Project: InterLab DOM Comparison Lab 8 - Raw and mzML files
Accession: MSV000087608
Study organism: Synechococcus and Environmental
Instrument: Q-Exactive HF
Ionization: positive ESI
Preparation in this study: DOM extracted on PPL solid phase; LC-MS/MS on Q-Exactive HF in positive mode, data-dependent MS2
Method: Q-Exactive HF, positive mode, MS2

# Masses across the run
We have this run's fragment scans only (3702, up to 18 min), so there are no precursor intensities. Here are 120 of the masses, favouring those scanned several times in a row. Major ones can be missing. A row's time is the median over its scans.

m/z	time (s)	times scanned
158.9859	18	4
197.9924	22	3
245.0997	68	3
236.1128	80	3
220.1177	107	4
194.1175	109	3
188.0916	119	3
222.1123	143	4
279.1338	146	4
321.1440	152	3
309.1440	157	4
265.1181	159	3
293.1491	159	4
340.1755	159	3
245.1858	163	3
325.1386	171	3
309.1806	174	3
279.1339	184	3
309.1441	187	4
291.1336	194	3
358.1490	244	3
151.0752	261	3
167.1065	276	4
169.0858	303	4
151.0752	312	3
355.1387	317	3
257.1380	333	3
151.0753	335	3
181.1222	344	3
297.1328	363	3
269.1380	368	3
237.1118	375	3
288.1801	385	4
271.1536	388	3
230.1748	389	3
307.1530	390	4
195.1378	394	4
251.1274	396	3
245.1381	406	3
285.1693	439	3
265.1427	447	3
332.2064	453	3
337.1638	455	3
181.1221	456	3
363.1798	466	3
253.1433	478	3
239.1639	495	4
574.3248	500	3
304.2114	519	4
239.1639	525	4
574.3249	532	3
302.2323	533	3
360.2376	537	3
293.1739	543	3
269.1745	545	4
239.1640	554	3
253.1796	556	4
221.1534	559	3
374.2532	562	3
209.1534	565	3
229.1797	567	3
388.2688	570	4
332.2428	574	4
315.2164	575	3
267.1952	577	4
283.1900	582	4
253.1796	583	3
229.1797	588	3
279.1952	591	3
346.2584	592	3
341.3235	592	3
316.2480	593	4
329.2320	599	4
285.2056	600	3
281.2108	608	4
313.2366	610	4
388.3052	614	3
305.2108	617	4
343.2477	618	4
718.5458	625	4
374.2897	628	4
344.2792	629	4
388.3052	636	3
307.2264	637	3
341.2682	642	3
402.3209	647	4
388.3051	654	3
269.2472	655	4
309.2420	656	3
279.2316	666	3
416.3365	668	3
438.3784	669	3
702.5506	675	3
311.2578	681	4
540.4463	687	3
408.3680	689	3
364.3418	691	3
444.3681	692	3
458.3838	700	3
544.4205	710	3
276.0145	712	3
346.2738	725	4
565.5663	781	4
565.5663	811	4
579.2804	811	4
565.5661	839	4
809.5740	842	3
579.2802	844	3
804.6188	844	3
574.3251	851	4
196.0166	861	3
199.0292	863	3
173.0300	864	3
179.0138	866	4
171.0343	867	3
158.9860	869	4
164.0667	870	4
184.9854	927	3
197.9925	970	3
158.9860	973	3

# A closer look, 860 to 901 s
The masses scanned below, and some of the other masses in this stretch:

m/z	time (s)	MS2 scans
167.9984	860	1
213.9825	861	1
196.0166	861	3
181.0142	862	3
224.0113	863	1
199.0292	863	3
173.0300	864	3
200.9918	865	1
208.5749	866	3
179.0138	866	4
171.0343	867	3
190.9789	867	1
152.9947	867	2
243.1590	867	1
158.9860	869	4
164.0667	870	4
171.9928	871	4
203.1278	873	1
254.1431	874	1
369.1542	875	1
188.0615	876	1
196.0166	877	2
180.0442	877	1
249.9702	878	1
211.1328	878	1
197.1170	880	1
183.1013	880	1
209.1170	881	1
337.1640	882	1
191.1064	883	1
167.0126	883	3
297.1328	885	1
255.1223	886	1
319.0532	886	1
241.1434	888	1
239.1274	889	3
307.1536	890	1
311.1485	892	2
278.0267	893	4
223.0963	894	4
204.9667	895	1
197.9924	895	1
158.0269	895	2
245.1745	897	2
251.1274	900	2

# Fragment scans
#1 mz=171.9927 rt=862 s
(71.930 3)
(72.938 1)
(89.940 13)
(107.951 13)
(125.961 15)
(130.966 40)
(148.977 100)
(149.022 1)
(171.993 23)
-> Likely inorganic or metal-containing ion.

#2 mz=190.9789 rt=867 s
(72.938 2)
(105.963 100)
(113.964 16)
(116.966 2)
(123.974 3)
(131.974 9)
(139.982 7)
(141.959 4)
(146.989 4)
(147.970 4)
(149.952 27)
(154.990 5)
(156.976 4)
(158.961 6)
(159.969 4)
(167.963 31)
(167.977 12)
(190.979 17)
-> Likely inorganic or metal-containing ion.

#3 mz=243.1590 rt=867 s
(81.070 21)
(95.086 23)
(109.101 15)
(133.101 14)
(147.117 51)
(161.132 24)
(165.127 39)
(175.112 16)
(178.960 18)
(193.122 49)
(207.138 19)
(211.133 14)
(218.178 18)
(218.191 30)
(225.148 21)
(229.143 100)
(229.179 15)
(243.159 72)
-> Ion C13H23O4+, likely [M+H]+ of C13H22O4; structure open.
Peaks:
- 81.070 C6H9+
- 95.086 C7H11+
- 109.101 C8H13+
- 133.101 C10H13+
- 147.117 C11H15+
- 161.132 C12H17+
- 165.127 C11H17O+ (C2H6O3 lost)
- 175.112 C12H15O+
- 193.122 C12H17O2+
- 207.138 C13H19O2+ (2 H2O lost)
- 211.133 C12H19O3+ (CH4O lost)
- 225.148 C13H21O3+ (H2O lost)
- 229.143 C12H21O4+ (CH2 lost)
- 243.159 precursor

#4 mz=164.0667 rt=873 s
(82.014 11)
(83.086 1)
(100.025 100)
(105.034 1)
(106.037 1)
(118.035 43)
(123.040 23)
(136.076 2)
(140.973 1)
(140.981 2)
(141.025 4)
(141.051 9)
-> Likely magnesium adduct ion: MgC6H10N3O+.

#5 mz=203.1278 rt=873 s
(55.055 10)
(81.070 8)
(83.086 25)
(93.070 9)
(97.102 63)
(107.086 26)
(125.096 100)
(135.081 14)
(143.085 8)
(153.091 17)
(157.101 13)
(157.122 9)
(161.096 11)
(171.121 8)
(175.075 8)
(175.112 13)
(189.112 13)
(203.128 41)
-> Tentatively COC(=O)CCCCCCCC(=O)O or a related isomer (C10H18O4, [M+H]+).
Peaks:
- 55.055 C4H7+
- 81.070 C6H9+
- 83.086 C6H11+
- 93.070 C7H9+
- 97.102 C7H13+
- 107.086 C8H11+
- 125.096 C8H13O+ (C2H6O3 lost)
- 135.081 C9H11O+
- 153.091 C9H13O2+
- 157.122 C9H17O2+ (CH2O2 lost)
- 189.112 C9H17O4+ (CH2 lost)
- 203.128 precursor
Chance of each structure for C10H18O4 [M+H]+:
- COC(=O)CCCCCCCC(=O)O 0.37
- Sebacic acid, O=C(O)CCCCCCCCC(=O)O 0.09
- not listed 0.54

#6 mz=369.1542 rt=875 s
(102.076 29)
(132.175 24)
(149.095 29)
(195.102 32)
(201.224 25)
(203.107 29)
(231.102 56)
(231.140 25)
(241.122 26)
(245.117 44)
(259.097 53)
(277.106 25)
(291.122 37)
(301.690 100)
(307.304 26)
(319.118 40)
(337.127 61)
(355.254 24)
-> No confident match or formula.

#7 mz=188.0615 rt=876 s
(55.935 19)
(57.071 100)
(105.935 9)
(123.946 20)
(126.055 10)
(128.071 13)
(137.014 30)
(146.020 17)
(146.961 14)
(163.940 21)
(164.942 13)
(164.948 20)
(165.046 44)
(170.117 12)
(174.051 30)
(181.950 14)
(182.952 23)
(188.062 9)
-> Small ions: 128.071 C6H10NO2+, 126.055 C6H8NO2+.

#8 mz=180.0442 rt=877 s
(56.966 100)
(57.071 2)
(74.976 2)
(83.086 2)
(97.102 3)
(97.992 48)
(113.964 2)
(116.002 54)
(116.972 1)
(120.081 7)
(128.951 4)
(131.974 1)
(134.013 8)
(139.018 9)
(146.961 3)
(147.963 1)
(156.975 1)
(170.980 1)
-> Likely calcium adduct ion: CaC6H10N3O+.

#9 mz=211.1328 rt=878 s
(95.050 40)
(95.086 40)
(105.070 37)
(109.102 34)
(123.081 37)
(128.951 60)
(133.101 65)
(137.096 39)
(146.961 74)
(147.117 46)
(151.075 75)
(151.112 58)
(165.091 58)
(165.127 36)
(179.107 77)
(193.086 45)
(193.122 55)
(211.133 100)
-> The ion is C12H19O3+.
Peaks:
- 95.050 C6H7O+
- 95.086 C7H11+
- 105.070 C8H9+
- 109.102 C8H13+
- 123.081 C8H11O+ (C4H8O2 lost)
- 133.101 C10H13+ (C2H6O3 lost)
- 137.096 C9H13O+ (C3H6O2 lost)
- 147.117 C11H15+ (CH2O2 + H2O lost)
- 151.075 C9H11O2+ (C3H8O lost)
- 151.112 C10H15O+ (C2H4O2 lost)
- 165.091 C10H13O2+ (C2H6O lost)
- 165.127 C11H17O+ (CH2O2 lost)
- 179.107 C11H15O2+ (CH4O lost)
- 193.122 C12H17O2+ (H2O lost)
- 211.133 precursor

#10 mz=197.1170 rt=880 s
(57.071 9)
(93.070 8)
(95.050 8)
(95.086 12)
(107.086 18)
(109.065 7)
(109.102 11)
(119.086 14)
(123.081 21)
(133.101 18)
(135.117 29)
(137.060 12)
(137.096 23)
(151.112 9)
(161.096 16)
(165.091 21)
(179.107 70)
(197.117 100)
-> Tentatively Loliolide, CC1(C)CC(O)CC2(C)OC(=O)C=C12 or a related isomer (C11H16O3, [M+H]+). Likely class: Benzofurans.
Peaks:
- 57.071 C4H9+
- 93.070 C7H9+
- 95.050 C6H7O+
- 95.086 C7H11+
- 107.086 C8H11+ (C3H6O3 lost)
- 109.065 C7H9O+ (C4H8O2 lost)
- 109.102 C8H13+ (C3H4O3 lost)
- 119.086 C9H11+ (C2H6O3 lost)
- 123.081 C8H11O+ (C3H6O2 lost)
- 133.101 C10H13+ (CH2O2 + H2O lost)
- 135.117 C10H15+ (CH2O3 lost)
- 137.060 C8H9O2+ (C3H8O lost)
- 137.096 C9H13O+ (C2H4O2 lost)
- 151.112 C10H15O+ (CH2O2 lost)
- 161.096 C11H13O+ (2 H2O lost)
- 165.091 C10H13O2+ (CH4O lost)
- 179.107 C11H15O2+ (H2O lost)
- 197.117 precursor
Chance of each structure for C11H16O3 [M+H]+:
- Loliolide, CC1(C)CC(O)CC2(C)OC(=O)C=C12 0.37
- not listed 0.63

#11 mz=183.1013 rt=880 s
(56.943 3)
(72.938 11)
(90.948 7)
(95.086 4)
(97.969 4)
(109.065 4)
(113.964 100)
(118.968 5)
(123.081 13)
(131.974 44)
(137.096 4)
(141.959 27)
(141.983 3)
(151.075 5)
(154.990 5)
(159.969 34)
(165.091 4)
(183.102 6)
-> Best ion formula, uncertain: C10H15O3+. The call may need more than this one scan. Some main peaks are unassigned, so the spectrum may be mixed.

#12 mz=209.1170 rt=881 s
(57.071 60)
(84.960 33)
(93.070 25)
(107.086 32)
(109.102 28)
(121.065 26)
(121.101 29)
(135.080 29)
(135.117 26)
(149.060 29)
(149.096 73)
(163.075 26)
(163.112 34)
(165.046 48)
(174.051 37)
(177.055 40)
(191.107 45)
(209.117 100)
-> The ion is C12H17O3+.
Peaks:
- 57.071 C4H9+
- 93.070 C7H9+
- 107.086 C8H11+
- 109.102 C8H13+
- 121.065 C8H9O+ (C4H8O2 lost)
- 121.101 C9H13+ (C3H4O3 lost)
- 135.080 C9H11O+ (C3H6O2 lost)
- 135.117 C10H15+ (C2H2O3 lost)
- 149.060 C9H9O2+ (C3H8O lost)
- 149.096 C10H13O+ (C2H4O2 lost)
- 163.075 C10H11O2+ (C2H6O lost)
- 163.112 C11H15O+ (CH2O2 lost)
- 191.107 C12H15O2+ (H2O lost)
- 209.117 precursor

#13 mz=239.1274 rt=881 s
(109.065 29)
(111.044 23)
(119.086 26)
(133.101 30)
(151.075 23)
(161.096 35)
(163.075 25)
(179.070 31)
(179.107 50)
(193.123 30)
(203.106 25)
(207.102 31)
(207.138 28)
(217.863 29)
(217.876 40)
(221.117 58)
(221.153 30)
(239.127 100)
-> The ion is C13H19O4+.
Peaks:
- 109.065 C7H9O+
- 111.044 C6H7O2+
- 119.086 C9H11+
- 133.101 C10H13+
- 151.075 C9H11O2+ (C4H8O2 lost)
- 161.096 C11H13O+ (C2H6O3 lost)
- 163.075 C10H11O2+ (C3H8O2 lost)
- 179.070 C10H11O3+ (C3H8O lost)
- 179.107 C11H15O2+ (C2H4O2 lost)
- 193.123 C12H17O2+ (CH2O2 lost)
- 203.106 C13H15O2+ (2 H2O lost)
- 207.102 C12H15O3+ (CH4O lost)
- 221.117 C13H17O3+ (H2O lost)
- 239.127 precursor

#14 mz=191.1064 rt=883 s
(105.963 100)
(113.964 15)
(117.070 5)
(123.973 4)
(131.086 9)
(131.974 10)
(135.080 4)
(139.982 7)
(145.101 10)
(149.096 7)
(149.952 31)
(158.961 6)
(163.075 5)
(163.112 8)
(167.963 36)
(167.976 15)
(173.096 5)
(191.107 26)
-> Best ion formula, uncertain: C12H15O2+. Some main peaks are unassigned, so the spectrum may be mixed.

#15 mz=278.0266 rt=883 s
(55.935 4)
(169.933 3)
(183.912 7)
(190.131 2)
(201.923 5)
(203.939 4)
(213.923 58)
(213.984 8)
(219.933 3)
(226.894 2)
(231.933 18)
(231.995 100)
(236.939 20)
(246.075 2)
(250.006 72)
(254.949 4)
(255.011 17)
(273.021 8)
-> Likely metal adduct ion.

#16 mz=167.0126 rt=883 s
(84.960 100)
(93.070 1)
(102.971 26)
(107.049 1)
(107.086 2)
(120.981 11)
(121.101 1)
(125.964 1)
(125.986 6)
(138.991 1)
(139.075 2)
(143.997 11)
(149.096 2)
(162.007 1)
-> Likely inorganic or metal-containing ion.

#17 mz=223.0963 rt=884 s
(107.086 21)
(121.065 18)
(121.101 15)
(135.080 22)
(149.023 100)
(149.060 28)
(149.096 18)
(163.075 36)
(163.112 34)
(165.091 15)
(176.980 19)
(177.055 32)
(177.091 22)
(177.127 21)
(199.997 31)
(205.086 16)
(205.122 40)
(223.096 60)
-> Ion C12H15O4+, likely [M+H]+ of C12H14O4; structure open.
Peaks:
- 107.086 C8H11+
- 121.065 C8H9O+
- 121.101 C9H13+
- 135.080 C9H11O+ (C3H4O3 lost)
- 149.023 C8H5O3+ (C4H10O lost)
- 149.060 C9H9O2+ (C3H6O2 lost)
- 149.096 C10H13O+ (C2H2O3 lost)
- 163.075 C10H11O2+ (C2H4O2 lost)
- 165.091 C10H13O2+ (C2H2O2 lost)
- 177.055 C10H9O3+ (C2H6O lost)
- 177.091 C11H13O2+ (CH2O2 lost)
- 205.086 C12H13O3+ (H2O lost)
- 223.096 precursor
Chance of each structure for C12H14O4 [M+H]+:
- Diethyl phthalate, CCOC(=O)c1ccccc1C(=O)OCC 0.44
- Cc1cc2c(cc1O)CC(C(C)C(=O)O)O2 0.04
- Monobutyl phthalate, CCCCOC(=O)c1ccccc1C(=O)O 0.04
- not listed 0.48

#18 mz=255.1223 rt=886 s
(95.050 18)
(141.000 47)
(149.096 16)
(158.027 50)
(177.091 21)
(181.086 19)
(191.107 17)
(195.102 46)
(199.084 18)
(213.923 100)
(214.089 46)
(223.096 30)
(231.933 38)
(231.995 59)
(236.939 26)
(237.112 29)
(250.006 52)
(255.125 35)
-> Best ion formula, uncertain: C13H19O5+. The call may need more than this one scan.

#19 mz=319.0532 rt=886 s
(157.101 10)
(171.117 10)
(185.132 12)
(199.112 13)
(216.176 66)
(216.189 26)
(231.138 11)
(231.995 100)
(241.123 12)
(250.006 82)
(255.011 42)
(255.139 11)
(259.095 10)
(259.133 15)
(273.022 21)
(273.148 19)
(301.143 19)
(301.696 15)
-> No confident match or formula.

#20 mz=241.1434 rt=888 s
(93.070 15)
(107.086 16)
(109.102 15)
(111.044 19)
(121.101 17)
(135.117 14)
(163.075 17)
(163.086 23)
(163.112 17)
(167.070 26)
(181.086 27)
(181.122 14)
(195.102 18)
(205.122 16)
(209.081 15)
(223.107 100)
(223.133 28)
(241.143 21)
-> Ion C13H21O4+, likely [M+H]+ of C13H20O4; structure open.
Peaks:
- 93.070 C7H9+
- 107.086 C8H11+
- 109.102 C8H13+
- 111.044 C6H7O2+
- 121.101 C9H13+
- 135.117 C10H15+
- 163.075 C10H11O2+
- 163.112 C11H15O+ (C2H6O3 lost)
- 167.070 C9H11O3+ (C4H10O lost)
- 181.086 C10H13O3+ (C3H8O lost)
- 181.122 C11H17O2+ (C2H4O2 lost)
- 195.102 C11H15O3+ (C2H6O lost)
- 205.122 C13H17O2+ (2 H2O lost)
- 223.133 C13H19O3+ (H2O lost)
- 241.143 precursor

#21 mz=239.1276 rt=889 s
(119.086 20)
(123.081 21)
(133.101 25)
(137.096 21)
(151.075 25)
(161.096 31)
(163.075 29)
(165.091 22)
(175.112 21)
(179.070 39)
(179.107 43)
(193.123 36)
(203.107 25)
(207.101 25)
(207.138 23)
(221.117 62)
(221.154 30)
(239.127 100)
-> The ion is C13H19O4+.
Peaks:
- 119.086 C9H11+
- 123.081 C8H11O+
- 133.101 C10H13+
- 137.096 C9H13O+
- 151.075 C9H11O2+ (C4H8O2 lost)
- 161.096 C11H13O+ (C2H6O3 lost)
- 163.075 C10H11O2+ (C3H8O2 lost)
- 165.091 C10H13O2+ (C3H6O2 lost)
- 175.112 C12H15O+ (CH2O2 + H2O lost)
- 179.070 C10H11O3+ (C3H8O lost)
- 179.107 C11H15O2+ (C2H4O2 lost)
- 193.123 C12H17O2+ (CH2O2 lost)
- 203.107 C13H15O2+ (2 H2O lost)
- 207.101 C12H15O3+ (CH4O lost)
- 221.117 C13H17O3+ (H2O lost)
- 239.127 precursor

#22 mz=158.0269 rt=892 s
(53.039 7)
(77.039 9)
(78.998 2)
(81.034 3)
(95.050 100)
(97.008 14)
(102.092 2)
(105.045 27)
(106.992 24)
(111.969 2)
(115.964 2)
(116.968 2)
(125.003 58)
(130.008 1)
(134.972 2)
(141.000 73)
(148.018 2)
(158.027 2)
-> The ion is C6H8NO2S+. Likely class: Benzene and substituted derivatives.
Peaks:
- 53.039 C4H5+
- 77.039 C6H5+ (H3NO2S lost)
- 95.050 C6H7O+ (HNOS lost)
- 141.000 C6H5O2S+ (NH3 lost)
- 158.027 precursor

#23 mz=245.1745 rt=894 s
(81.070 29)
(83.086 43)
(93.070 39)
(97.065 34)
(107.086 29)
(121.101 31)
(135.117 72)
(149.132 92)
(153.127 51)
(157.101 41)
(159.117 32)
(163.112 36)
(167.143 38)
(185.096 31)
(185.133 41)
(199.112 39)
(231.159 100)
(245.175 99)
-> Ion C13H25O4+, likely [M+H]+ of C13H24O4; structure open.
Peaks:
- 81.070 C6H9+
- 83.086 C6H11+
- 93.070 C7H9+
- 97.065 C6H9O+
- 107.086 C8H11+
- 121.101 C9H13+
- 135.117 C10H15+
- 149.132 C11H17+
- 153.127 C10H17O+ (C3H8O3 lost)
- 157.101 C12H13+
- 159.117 C12H15+
- 163.112 C11H15O+
- 167.143 C11H19O+ (C2H6O3 lost)
- 231.159 C12H23O4+ (CH2 lost)
- 245.175 precursor
Chance of each structure for C13H24O4 [M+H]+:
- Brassylic acid, O=C(O)CCCCCCCCCCCC(=O)O 0.20
- 12-methoxy-12-oxododecanoic acid, COC(=O)CCCCCCCCCCC(=O)O 0.16
- not listed 0.64

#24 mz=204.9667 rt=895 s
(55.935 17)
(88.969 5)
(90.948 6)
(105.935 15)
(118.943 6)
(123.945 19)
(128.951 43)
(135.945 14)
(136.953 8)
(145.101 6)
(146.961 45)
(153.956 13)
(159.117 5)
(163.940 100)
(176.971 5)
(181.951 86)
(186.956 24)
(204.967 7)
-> Likely inorganic or metal-containing ion.

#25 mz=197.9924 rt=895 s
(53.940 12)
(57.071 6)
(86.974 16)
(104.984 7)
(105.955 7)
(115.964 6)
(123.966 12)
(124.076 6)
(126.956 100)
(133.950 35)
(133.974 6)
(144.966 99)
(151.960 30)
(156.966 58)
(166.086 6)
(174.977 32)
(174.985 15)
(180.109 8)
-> Likely inorganic or metal-containing ion.

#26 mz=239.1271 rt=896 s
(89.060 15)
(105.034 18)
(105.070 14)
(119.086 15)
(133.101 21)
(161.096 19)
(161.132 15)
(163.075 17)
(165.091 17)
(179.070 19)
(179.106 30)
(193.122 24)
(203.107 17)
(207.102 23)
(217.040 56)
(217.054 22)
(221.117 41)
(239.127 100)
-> Ion C13H19O4+, likely [M+H]+ of C13H18O4; structure open. This scan alone may not settle the call.
Peaks:
- 89.060 C4H9O2+
- 105.034 C7H5O+
- 105.070 C8H9+
- 119.086 C9H11+
- 133.101 C10H13+
- 161.096 C11H13O+ (C2H6O3 lost)
- 161.132 C12H17+ (CH2O4 lost)
- 163.075 C10H11O2+ (C3H8O2 lost)
- 165.091 C10H13O2+ (C3H6O2 lost)
- 179.070 C10H11O3+ (C3H8O lost)
- 179.106 C11H15O2+ (C2H4O2 lost)
- 193.122 C12H17O2+ (CH2O2 lost)
- 203.107 C13H15O2+ (2 H2O lost)
- 207.102 C12H15O3+ (CH4O lost)
- 221.117 C13H17O3+ (H2O lost)
- 239.127 precursor

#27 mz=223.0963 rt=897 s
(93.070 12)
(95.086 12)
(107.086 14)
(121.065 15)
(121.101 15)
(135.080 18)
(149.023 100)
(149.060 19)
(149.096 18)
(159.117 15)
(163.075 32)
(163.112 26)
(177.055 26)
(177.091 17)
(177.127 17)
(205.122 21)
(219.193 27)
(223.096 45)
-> Ion C12H15O4+, likely [M+H]+ of C12H14O4; structure open.
Peaks:
- 93.070 C7H9+
- 95.086 C7H11+
- 107.086 C8H11+
- 121.065 C8H9O+
- 121.101 C9H13+
- 135.080 C9H11O+ (C3H4O3 lost)
- 149.023 C8H5O3+ (C4H10O lost)
- 149.060 C9H9O2+ (C3H6O2 lost)
- 149.096 C10H13O+ (C2H2O3 lost)
- 163.075 C10H11O2+ (C2H4O2 lost)
- 177.055 C10H9O3+ (C2H6O lost)
- 177.091 C11H13O2+ (CH2O2 lost)
- 223.096 precursor
Chance of each structure for C12H14O4 [M+H]+:
- Diethyl phthalate, CCOC(=O)c1ccccc1C(=O)OCC 0.16
- Monobutyl phthalate, CCCCOC(=O)c1ccccc1C(=O)O 0.04
- not listed 0.80

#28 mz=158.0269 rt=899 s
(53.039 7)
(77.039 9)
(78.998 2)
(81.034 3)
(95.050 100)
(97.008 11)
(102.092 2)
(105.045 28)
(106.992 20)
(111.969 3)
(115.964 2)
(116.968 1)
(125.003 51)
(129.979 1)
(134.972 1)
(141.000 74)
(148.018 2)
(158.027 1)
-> The ion is C6H8NO2S+. Likely class: Benzene and substituted derivatives.
Peaks:
- 53.039 C4H5+
- 77.039 C6H5+ (H3NO2S lost)
- 95.050 C6H7O+ (HNOS lost)
- 141.000 C6H5O2S+ (NH3 lost)
- 158.027 precursor

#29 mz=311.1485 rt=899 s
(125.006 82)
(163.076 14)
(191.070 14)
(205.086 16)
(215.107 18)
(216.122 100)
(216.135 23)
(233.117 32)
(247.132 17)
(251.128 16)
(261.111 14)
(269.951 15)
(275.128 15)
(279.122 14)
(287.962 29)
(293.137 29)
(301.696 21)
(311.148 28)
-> Ion C16H23O6+, likely [M+H]+ of C16H22O6; structure open.

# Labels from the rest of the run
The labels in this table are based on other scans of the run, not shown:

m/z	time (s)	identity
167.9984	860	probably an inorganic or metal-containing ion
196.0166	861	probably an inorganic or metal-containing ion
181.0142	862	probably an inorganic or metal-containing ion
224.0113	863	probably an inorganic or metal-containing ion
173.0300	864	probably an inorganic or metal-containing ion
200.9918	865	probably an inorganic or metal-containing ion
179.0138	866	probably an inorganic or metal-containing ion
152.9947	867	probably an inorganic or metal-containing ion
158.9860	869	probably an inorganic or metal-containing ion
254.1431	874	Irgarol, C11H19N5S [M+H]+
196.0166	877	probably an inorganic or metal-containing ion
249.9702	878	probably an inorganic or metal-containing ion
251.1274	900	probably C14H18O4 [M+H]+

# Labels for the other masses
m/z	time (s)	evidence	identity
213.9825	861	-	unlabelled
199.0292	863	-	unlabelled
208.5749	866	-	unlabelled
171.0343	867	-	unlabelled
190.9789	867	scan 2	probably an inorganic or metal-containing ion
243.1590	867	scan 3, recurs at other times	probably C13H22O4 [M+H]+ (perhaps background, or a peak's tail)
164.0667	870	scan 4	probably a magnesium adduct ion
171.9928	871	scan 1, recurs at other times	probably an inorganic or metal-containing ion (perhaps background, or a peak's tail)
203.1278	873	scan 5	tentatively COC(=O)CCCCCCCC(=O)O or an isomer, C10H18O4 [M+H]+
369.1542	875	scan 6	unlabelled
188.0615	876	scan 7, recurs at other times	unlabelled (perhaps background, or a peak's tail)
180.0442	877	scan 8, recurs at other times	probably a calcium adduct ion (perhaps background, or a peak's tail)
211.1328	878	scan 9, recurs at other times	C12H19O3+ (perhaps background, or a peak's tail)
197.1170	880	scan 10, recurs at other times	tentatively Loliolide or an isomer, C11H16O3 [M+H]+ (perhaps background, or a peak's tail)
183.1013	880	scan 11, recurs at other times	tentatively C10H15O3+ (the spectrum may be mixed) (perhaps background, or a peak's tail)
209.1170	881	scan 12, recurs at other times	C12H17O3+ (perhaps background, or a peak's tail)
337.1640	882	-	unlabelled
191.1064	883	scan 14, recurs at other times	tentatively C12H15O2+ (the spectrum may be mixed) (perhaps background, or a peak's tail)
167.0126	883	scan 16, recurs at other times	probably an inorganic or metal-containing ion (perhaps background, or a peak's tail)
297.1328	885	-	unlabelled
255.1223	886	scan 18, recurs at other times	tentatively C13H19O5+ (perhaps background, or a peak's tail)
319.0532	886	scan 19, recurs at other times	unlabelled (perhaps background, or a peak's tail)
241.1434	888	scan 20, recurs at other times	probably C13H20O4 [M+H]+ (perhaps background, or a peak's tail)
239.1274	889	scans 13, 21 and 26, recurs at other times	probably C13H18O4 [M+H]+ (perhaps background, or a peak's tail)
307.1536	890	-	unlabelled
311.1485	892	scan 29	probably C16H22O6 [M+H]+
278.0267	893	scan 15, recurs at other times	probably a metal adduct ion (perhaps background, or a peak's tail)
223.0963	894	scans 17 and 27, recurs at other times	probably C12H14O4 [M+H]+ (perhaps background, or a peak's tail)
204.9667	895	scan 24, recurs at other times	probably an inorganic or metal-containing ion (perhaps background, or a peak's tail)
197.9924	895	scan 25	probably an inorganic or metal-containing ion
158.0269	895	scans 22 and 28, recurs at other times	C6H8NO2S+ (perhaps background, or a peak's tail)
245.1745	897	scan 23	probably C13H24O4 [M+H]+